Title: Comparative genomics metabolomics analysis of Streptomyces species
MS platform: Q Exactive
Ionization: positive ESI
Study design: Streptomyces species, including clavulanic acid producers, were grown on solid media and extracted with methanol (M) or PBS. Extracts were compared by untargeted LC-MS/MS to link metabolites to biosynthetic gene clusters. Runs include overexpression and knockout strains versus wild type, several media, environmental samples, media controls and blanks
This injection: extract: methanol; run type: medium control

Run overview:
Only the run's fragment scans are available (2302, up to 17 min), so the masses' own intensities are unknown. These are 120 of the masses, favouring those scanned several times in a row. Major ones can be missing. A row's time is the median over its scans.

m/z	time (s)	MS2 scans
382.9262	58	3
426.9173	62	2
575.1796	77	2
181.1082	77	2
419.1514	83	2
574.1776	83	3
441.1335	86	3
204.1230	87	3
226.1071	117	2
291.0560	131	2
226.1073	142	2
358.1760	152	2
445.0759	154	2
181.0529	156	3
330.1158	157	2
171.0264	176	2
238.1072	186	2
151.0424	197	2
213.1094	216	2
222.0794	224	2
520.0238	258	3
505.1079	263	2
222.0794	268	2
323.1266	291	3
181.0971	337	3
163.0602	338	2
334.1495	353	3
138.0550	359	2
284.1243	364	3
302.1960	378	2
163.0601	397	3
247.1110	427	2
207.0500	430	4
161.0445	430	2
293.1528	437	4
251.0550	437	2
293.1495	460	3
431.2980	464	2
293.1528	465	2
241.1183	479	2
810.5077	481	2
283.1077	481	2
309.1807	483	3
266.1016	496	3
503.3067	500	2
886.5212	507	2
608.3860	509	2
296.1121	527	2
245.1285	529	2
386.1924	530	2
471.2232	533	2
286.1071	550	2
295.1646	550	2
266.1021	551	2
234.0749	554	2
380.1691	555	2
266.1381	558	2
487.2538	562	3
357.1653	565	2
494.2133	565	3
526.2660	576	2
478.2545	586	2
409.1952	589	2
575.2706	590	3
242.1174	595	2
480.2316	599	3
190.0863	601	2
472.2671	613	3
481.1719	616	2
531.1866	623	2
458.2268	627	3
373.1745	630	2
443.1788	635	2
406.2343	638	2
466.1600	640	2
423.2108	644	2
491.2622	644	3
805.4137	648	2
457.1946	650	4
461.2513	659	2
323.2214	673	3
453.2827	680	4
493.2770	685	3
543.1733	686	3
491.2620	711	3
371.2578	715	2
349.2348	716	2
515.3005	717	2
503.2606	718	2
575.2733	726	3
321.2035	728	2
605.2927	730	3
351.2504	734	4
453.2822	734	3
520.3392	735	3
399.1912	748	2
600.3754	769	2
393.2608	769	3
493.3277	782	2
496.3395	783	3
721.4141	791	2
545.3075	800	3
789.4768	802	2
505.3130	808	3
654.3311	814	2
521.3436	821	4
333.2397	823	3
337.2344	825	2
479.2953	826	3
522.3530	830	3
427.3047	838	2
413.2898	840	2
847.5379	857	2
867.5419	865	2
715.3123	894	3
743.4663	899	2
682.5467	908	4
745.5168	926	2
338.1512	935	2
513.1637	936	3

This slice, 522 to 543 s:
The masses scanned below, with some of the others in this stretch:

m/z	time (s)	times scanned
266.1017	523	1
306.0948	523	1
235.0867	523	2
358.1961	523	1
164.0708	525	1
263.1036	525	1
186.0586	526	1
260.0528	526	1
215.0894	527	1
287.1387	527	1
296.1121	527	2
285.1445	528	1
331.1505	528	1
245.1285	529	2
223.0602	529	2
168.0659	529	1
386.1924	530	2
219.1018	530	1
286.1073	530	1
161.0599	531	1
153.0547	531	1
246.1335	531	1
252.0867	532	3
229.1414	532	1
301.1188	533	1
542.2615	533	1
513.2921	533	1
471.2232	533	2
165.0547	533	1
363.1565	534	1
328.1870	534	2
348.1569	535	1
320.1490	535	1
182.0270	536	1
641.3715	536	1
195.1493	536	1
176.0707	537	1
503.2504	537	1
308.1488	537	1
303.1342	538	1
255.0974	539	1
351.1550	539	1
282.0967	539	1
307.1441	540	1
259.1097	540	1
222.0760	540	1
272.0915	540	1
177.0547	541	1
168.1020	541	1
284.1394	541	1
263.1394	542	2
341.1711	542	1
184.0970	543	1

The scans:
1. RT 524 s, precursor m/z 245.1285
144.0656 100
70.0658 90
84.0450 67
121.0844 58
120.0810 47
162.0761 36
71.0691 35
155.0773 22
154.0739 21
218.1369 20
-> Likely cyclo(L-Phe-D-Pro), O=C1NC(Cc2ccccc2)C(=O)N2CCCC12 or a close isomer (C14H16N2O2, [M+H]+). Much of the strong signal is not assigned to this ion.

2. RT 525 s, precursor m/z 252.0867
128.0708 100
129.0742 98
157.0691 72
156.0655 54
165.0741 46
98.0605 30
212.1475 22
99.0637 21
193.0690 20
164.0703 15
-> Best ion formula, uncertain: C12H14NO5+. Another ion of the same compound would help confirm this.

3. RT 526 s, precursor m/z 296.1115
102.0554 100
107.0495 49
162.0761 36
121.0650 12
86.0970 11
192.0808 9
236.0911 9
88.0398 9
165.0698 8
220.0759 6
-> C14H18NO6+; most likely C14H17NO6 as [M+H]+. No structure assigned. Confidence 0.74.
Assigned peaks:
- 86.0970 C5H12N+
- 88.0398 C3H6NO2+
- 102.0554 C4H8NO2+ loss of C10H10O4
- 107.0495 C7H7O+ loss of C7H11NO5
- 121.0650 C8H9O+ loss of C6H9NO5
- 162.0761 C6H12NO4+ loss of C8H6O2
- 165.0698 C13H9+

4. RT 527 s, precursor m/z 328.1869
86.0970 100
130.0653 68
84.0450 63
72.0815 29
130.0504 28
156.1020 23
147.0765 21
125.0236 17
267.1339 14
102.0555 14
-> Formula candidates: C15H26N3O5+, score 0.59. The first would be C15H25N3O5 as [M+H]+. If C15H26N3O5+: assigned ions: 267.1339 C13H19N2O4+, 156.1020 C8H14NO2+, 147.0765 C5H11N2O3+, 130.0653 C9H8N+, 130.0504 C5H8NO3+, 125.0236 C6H5O3+, 102.0555 C4H8NO2+, 86.0970 C5H12N+, 84.0450 C4H6NO+, 72.0815 C4H10N+. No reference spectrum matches.

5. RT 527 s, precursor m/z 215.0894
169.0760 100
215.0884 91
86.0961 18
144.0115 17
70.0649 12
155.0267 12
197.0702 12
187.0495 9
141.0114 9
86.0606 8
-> Small ions: 86.0606 C4H8NO+, 70.0649 C4H8N+. Formula: undetermined. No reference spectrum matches.

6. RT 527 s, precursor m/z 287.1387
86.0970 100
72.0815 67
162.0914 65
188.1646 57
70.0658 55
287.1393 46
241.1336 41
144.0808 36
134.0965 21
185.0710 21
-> Best ion formula, uncertain: C16H19N2O3+. Confidence 0.72.
Assigned peaks:
- 70.0658 C4H8N+
- 72.0815 C4H10N+
- 86.0970 C5H12N+
- 134.0965 C9H12N+ loss of C7H7NO3
- 144.0808 C10H10N+ loss of C6H9NO3
- 162.0914 C10H12NO+ loss of C6H7NO2
- 185.0710 C11H9N2O+ loss of C5H10O2
- 241.1336 C15H17N2O+ loss of CH2O2
- 287.1393 C16H19N2O3+ precursor

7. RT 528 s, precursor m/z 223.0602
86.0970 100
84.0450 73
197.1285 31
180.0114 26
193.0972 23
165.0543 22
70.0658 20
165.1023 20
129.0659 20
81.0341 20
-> Small ions: 129.0659 C5H9N2O2+, 84.0450 C4H6NO+, 81.0341 C5H5O+. Formula: undetermined. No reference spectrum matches.

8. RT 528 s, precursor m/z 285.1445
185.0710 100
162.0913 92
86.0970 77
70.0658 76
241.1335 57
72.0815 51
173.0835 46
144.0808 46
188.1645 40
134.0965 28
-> Best ion formula, uncertain: C13H21N2O5+. Confidence 0.60.
Assigned peaks:
- 70.0658 C4H8N+
- 72.0815 C4H10N+
- 86.0970 C5H12N+ loss of C8H9NO5
- 134.0965 C9H12N+ loss of C4H9NO5
- 144.0808 C10H10N+
- 162.0913 C10H12NO+ loss of C3H9NO4
- 173.0835 C11H11NO+•
- 185.0710 C11H9N2O+

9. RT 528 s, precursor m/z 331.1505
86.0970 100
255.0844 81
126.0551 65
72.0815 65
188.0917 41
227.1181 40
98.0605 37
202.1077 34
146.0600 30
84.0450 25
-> Mass differences fit C5H7NO3 to 202.1077. Small ions: 126.0551 C6H8NO2+, 98.0605 C5H8NO+, 86.0970 C5H12N+, 84.0450 C4H6NO+. Formula: undetermined. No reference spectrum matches.

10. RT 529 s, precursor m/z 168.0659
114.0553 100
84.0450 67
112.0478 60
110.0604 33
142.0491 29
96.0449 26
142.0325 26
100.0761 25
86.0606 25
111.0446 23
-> Best ion formula, uncertain: C8H10NO3+. Confidence 0.77.
Assigned peaks:
- 84.0450 C4H6NO+ loss of C4H4O2
- 86.0606 C4H8NO+ loss of C4H2O2
- 96.0449 C5H6NO+ loss of C3H4O2
- 110.0604 C6H8NO+ loss of C2H2O2
- 111.0446 C6H7O2+ loss of C2H3NO
- 114.0553 C5H8NO2+ loss of C3H2O

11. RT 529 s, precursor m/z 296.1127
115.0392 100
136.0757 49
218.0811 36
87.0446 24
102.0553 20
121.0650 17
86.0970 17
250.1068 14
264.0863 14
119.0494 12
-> C14H18NO6+; most likely C14H17NO6 as [M+H]+. No structure assigned. Confidence 0.98. Class: Carboxylic acids and derivatives.
Assigned peaks:
- 86.0970 C5H12N+
- 87.0446 C4H7O2+
- 102.0553 C4H8NO2+ loss of C10H10O4
- 115.0392 C5H7O3+ loss of C9H11NO3
- 119.0494 C8H7O+ loss of C6H11NO5
- 121.0650 C8H9O+ loss of C6H9NO5
- 136.0757 C8H10NO+ loss of C6H8O5
- 218.0811 C12H12NO3+ loss of C2H6O3
- 264.0863 C13H14NO5+ loss of CH4O

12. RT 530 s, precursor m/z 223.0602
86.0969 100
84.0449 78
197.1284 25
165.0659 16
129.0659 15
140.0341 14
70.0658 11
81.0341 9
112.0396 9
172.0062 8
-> Small ions: 165.0659 C8H9N2O2+, 129.0659 C5H9N2O2+, 112.0396 C5H6NO2+, 84.0449 C4H6NO+, 81.0341 C5H5O+. Formula: undetermined. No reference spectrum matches.

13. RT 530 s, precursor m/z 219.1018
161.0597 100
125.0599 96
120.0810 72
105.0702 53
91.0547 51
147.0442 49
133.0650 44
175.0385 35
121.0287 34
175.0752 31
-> Small ions: 125.0599 C7H9O2+, 105.0702 C8H9+, 91.0547 C7H7+. Formula: undetermined. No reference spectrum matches.

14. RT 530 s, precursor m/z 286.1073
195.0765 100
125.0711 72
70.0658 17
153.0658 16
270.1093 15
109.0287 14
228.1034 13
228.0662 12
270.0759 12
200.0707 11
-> Best ion formula, uncertain: C16H16NO4+. Much of the strong signal is not assigned to this ion.

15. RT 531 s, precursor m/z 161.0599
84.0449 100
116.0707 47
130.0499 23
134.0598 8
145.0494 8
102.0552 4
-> Best ion formula, uncertain: C10H9O2+. Possibly formed in the source. Much of the strong signal is not assigned to this ion.

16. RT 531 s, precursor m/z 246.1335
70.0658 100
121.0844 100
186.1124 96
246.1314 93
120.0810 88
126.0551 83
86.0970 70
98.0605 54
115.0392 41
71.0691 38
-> Mass differences fit C2H4O2 to 186.1124. Small ions: 126.0551 C6H8NO2+, 115.0392 C5H7O3+, 98.0605 C5H8NO+, 86.0970 C5H12N+. Formula: undetermined. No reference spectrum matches.

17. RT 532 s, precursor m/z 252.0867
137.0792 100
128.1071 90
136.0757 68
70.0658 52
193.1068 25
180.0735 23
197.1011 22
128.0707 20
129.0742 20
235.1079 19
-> Best ion formula, uncertain: C12H14NO5+. Much of the strong signal is not assigned to this ion.

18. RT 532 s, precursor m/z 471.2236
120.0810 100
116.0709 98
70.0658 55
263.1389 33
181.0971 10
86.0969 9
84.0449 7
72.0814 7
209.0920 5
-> C24H31N4O6+; most likely C24H30N4O6 as [M+H]+. No structure assigned. Confidence 0.95. Class: Polypeptides.
Assigned peaks:
- 70.0658 C4H8N+
- 72.0814 C4H10N+
- 84.0449 C4H6NO+
- 86.0969 C5H12N+
- 116.0709 C5H10NO2+
- 120.0810 C8H10N+
- 181.0971 C9H13N2O2+
- 209.0920 C10H13N2O3+
- 263.1389 C14H19N2O3+
Chance of each structure:
- 7% O=C1CCC(C(=O)N2CCCC2C(=O)NC(Cc2ccccc2)C(=O)N2CCCC2C(=O)O)N1 as [M+H]+ (in silico)
- 5% O=C1CCC(C(=O)N2CCCC2C(=O)N2CCCC2C(=O)NC(Cc2ccccc2)C(=O)O)N1 as [M+H]+ (in silico)
- 3% NC(CCC(=O)O)C(=O)N1CCCC1C(=O)NC(Cc1ccccc1)C(=O)N1CCCC1C(=O)O as [M+H-H2O]+ (in silico)
- 85% none of these

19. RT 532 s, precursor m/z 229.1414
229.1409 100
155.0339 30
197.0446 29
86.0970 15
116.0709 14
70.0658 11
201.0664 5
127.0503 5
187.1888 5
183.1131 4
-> Small ions: 86.0970 C5H12N+. Formula: undetermined. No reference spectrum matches.

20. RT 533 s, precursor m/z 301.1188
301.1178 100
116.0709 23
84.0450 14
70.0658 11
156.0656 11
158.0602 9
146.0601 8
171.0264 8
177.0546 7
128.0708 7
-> C16H17N2O4+; most likely C16H16N2O4 as [M+H]+. No structure assigned. A better scan would help confirm this. Confidence 0.75.
Assigned peaks:
- 70.0658 C4H8N+
- 84.0450 C4H6NO+
- 116.0709 C5H10NO2+ loss of C11H7NO2
- 128.0708 C6H10NO2+ loss of C10H7NO2
- 146.0601 C9H8NO+ loss of C7H9NO3
- 156.0656 C7H10NO3+ loss of C9H7NO
- 158.0602 C10H8NO+ loss of C6H9NO3
- 177.0546 C10H9O3+ loss of C6H8N2O
- 301.1178 C16H17N2O4+ precursor

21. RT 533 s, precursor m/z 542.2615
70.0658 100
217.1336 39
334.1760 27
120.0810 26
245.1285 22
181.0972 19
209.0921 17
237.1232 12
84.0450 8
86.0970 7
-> Best ion formula, uncertain: C27H36N5O7+. Confidence 0.73.
Assigned peaks:
- 70.0658 C4H8N+
- 84.0450 C4H6NO+
- 86.0970 C5H12N+
- 120.0810 C8H10N+
- 181.0972 C9H13N2O2+
- 209.0921 C10H13N2O3+
- 217.1336 C13H17N2O+
- 237.1232 C12H17N2O3+
- 245.1285 C14H17N2O2+
- 334.1760 C17H24N3O4+

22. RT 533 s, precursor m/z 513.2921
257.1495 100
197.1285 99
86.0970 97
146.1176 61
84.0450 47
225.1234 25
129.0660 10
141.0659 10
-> Composition C24H41N4O8+; not identified further. Confidence 0.91. Class: Carboxylic acids and derivatives.
Assigned peaks:
- 84.0450 C4H6NO+
- 86.0970 C5H12N+
- 129.0660 C5H9N2O2+
- 141.0659 C6H9N2O2+
- 146.1176 C7H16NO2+
- 197.1285 C10H17N2O2+
- 225.1234 C11H17N2O3+
- 257.1495 C12H21N2O4+

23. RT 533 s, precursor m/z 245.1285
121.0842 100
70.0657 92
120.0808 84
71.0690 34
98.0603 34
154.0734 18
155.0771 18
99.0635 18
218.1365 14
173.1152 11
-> Likely cyclo(L-Phe-D-Pro), O=C1NC(Cc2ccccc2)C(=O)N2CCCC12 or a close isomer (C14H16N2O2, [M+H]+). Confidence 0.88. Class: Carboxylic acids and derivatives.
Assigned peaks:
- 70.0657 C4H8N+ loss of C10H9NO2
- 98.0603 C5H8NO+ loss of C9H9NO
- 120.0808 C8H10N+ loss of C6H7NO2
- 154.0734 C7H10N2O2+•

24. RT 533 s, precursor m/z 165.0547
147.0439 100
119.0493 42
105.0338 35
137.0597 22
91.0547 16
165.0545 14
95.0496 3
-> Composition C9H9O3+; not identified further. Confidence 1.00. Class: Cinnamic acids and derivatives.
Assigned peaks:
- 91.0547 C7H7+ loss of C2H2O3
- 105.0338 C7H5O+ loss of C2H4O2
- 119.0493 C8H7O+ loss of CH2O2
- 137.0597 C8H9O2+ loss of CO
- 147.0439 C9H7O2+ loss of H2O
- 165.0545 C9H9O3+ precursor

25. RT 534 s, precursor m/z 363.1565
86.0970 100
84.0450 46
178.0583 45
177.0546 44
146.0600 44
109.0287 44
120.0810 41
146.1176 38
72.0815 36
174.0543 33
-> Small ions: 146.1176 C7H16NO2+, 146.0600 C9H8NO+, 120.0810 C8H10N+, 109.0287 C6H5O2+, 86.0970 C5H12N+, 84.0450 C4H6NO+. Formula: undetermined. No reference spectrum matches.

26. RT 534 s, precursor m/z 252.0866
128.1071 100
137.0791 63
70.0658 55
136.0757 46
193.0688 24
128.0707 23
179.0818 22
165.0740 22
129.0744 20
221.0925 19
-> Best ion formula, uncertain: C12H14NO5+.

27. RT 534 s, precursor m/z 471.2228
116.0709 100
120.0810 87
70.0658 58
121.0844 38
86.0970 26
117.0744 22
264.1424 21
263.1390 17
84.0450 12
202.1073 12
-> C24H31N4O6+; most likely C24H30N4O6 as [M+H]+. No structure assigned. Confidence 0.93.
Assigned peaks:
- 70.0658 C4H8N+
- 84.0450 C4H6NO+
- 86.0970 C5H12N+
- 116.0709 C5H10NO2+
- 120.0810 C8H10N+
- 202.1073 C9H16NO4+
- 263.1390 C14H19N2O3+

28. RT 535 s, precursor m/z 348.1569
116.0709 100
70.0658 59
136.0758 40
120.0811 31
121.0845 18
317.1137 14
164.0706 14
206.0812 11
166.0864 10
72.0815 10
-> Small ions: 136.0758 C8H10NO+, 120.0811 C8H10N+, 116.0709 C5H10NO2+. Formula: undetermined. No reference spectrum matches.

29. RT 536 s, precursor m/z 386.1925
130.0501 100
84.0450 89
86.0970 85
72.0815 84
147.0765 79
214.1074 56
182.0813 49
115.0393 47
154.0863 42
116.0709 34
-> Best ion formula, uncertain: C17H28N3O7+. Confidence 0.56.
Assigned peaks:
- 72.0815 C4H10N+
- 84.0450 C4H6NO+
- 86.0970 C5H12N+
- 115.0393 C5H7O3+
- 116.0709 C5H10NO2+
- 130.0501 C5H8NO3+
- 147.0765 C5H11N2O3+
- 154.0863 C8H12NO2+
- 182.0813 C9H12NO3+
- 214.1074 C10H16NO4+ loss of C7H12N2O3

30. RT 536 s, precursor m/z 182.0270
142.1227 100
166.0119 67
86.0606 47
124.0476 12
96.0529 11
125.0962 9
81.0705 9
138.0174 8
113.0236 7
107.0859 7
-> Formula: undetermined. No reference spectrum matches.

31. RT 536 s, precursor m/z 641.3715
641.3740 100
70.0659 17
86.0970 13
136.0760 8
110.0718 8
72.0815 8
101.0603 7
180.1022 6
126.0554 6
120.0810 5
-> Small ions: 136.0760 C8H10NO+, 126.0554 C6H8NO2+, 120.0810 C8H10N+, 110.0718 C5H8N3+, 101.0603 C5H9O2+, 86.0970 C5H12N+. Formula: undetermined. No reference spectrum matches.

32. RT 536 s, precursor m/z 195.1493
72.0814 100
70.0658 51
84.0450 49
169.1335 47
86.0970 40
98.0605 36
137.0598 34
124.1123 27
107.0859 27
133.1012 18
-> Best ion formula, uncertain: C11H19N2O+. A better scan would help confirm this. Confidence 0.88.
Assigned peaks:
- 70.0658 C4H8N+ loss of C7H11NO
- 72.0814 C4H10N+ loss of C7H9NO
- 84.0450 C4H6NO+ loss of C7H13N
- 86.0970 C5H12N+ loss of C6H7NO
- 98.0605 C5H8NO+ loss of C6H11N
- 107.0859 C8H11+ loss of C3H8N2O
- 124.1123 C8H14N+ loss of C3H5NO
- 133.1012 C10H13+ loss of CH6N2O
- 169.1335 C9H17N2O+ loss of C2H2

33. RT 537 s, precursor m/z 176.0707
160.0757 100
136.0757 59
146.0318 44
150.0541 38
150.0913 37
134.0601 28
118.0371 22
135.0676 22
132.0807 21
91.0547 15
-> Composition C10H10NO2+; not identified further.

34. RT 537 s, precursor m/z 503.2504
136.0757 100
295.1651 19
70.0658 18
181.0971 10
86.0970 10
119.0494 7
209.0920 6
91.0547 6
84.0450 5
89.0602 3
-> C25H35N4O7+; most likely C25H34N4O7 as [M+H]+. No structure assigned. Confidence 0.96. Class: Polypeptides.
Assigned peaks:
- 70.0658 C4H8N+
- 84.0450 C4H6NO+
- 86.0970 C5H12N+
- 91.0547 C7H7+
- 119.0494 C8H7O+
- 136.0757 C8H10NO+
- 181.0971 C9H13N2O2+
- 209.0920 C10H13N2O3+
- 295.1651 C15H23N2O4+

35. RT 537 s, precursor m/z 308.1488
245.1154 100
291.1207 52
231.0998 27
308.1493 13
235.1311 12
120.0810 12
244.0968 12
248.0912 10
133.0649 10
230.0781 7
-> Small ions: 120.0810 C8H10N+. Formula: undetermined. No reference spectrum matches.

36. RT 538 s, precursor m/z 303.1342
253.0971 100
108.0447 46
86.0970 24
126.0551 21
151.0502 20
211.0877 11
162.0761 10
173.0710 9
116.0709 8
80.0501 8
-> C16H19N2O4+; most likely C16H18N2O4 as [M+H]+. No structure assigned. A better scan would help confirm this. Confidence 0.77.
Assigned peaks:
- 80.0501 C5H6N+
- 86.0970 C5H12N+
- 108.0447 C6H6NO+ loss of C10H13NO3
- 116.0709 C5H10NO2+ loss of C11H9NO2
- 126.0551 C6H8NO2+ loss of C10H11NO2
- 151.0502 C7H7N2O2+ loss of C9H12O2
- 162.0761 C6H12NO4+ loss of C10H7N
- 173.0710 C10H9N2O+ loss of C6H10O3
- 211.0877 C13H11N2O+ loss of C3H8O3
- 253.0971 C15H13N2O2+
Chance of each structure for C16H18N2O4 [M+H]+:
- 8% C=CC1=C(C)C(=CC2=C(C)C(CCC(=O)O)C(=O)N2)NC1=O
- 6% CCC1=C(C)C(=O)NC1=CC1=NC(=O)C(CCC(=O)O)=C1C (in silico)
- 86% none of these

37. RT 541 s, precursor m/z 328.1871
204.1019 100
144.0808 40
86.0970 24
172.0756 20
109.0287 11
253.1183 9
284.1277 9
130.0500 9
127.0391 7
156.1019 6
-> Small ions: 156.1019 C8H14NO2+, 144.0808 C10H10N+, 130.0500 C5H8NO3+, 127.0391 C6H7O3+, 109.0287 C6H5O2+, 86.0970 C5H12N+. Formula candidates: C15H26N3O5+, score 0.19. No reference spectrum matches.

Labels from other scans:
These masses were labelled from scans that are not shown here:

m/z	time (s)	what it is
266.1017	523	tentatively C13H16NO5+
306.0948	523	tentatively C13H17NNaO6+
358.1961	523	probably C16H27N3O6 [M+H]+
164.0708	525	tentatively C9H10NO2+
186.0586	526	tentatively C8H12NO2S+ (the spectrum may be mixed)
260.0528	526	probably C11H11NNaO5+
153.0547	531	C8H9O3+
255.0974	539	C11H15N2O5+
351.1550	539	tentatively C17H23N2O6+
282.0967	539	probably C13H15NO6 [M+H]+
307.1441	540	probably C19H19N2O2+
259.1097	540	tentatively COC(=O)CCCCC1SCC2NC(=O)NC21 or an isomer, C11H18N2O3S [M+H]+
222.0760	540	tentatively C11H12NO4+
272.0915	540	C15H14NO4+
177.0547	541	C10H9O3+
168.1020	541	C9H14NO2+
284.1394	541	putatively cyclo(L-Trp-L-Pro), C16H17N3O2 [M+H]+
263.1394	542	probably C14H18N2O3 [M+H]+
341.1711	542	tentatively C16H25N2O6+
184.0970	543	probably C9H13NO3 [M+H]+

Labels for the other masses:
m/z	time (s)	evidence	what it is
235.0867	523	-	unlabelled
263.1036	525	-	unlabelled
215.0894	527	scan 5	unlabelled
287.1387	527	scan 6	tentatively C16H19N2O3+
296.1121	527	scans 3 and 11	probably C14H17NO6 [M+H]+
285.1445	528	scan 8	tentatively C13H21N2O5+
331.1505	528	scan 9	unlabelled
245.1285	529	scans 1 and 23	likely cyclo(L-Phe-D-Pro) or an isomer, C14H16N2O2 [M+H]+ (the spectrum may be mixed)
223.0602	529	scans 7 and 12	unlabelled
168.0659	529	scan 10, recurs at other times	tentatively C8H10NO3+ (perhaps background, or a peak's tail)
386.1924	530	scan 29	tentatively C17H28N3O7+
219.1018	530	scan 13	unlabelled
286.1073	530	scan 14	tentatively C16H16NO4+ (the spectrum may be mixed)
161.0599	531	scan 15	tentatively C10H9O2+ (the spectrum may be mixed)
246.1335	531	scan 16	unlabelled
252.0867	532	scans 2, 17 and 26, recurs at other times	tentatively C12H14NO5+ (perhaps background, or a peak's tail)
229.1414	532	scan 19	unlabelled
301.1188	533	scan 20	probably C16H16N2O4 [M+H]+
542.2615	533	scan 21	tentatively C27H36N5O7+
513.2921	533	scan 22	C24H41N4O8+
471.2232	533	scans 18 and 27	probably C24H30N4O6 [M+H]+
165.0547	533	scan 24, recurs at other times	C9H9O3+ (perhaps background, or a peak's tail)
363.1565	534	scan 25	unlabelled
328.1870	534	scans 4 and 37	unlabelled
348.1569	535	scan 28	unlabelled
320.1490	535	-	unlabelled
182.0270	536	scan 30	unlabelled
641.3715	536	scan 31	unlabelled
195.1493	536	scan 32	tentatively C11H19N2O+
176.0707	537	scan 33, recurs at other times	probably C10H10NO2+ (perhaps background, or a peak's tail)
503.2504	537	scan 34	probably C25H34N4O7 [M+H]+
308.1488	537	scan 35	unlabelled
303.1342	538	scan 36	probably C16H18N2O4 [M+H]+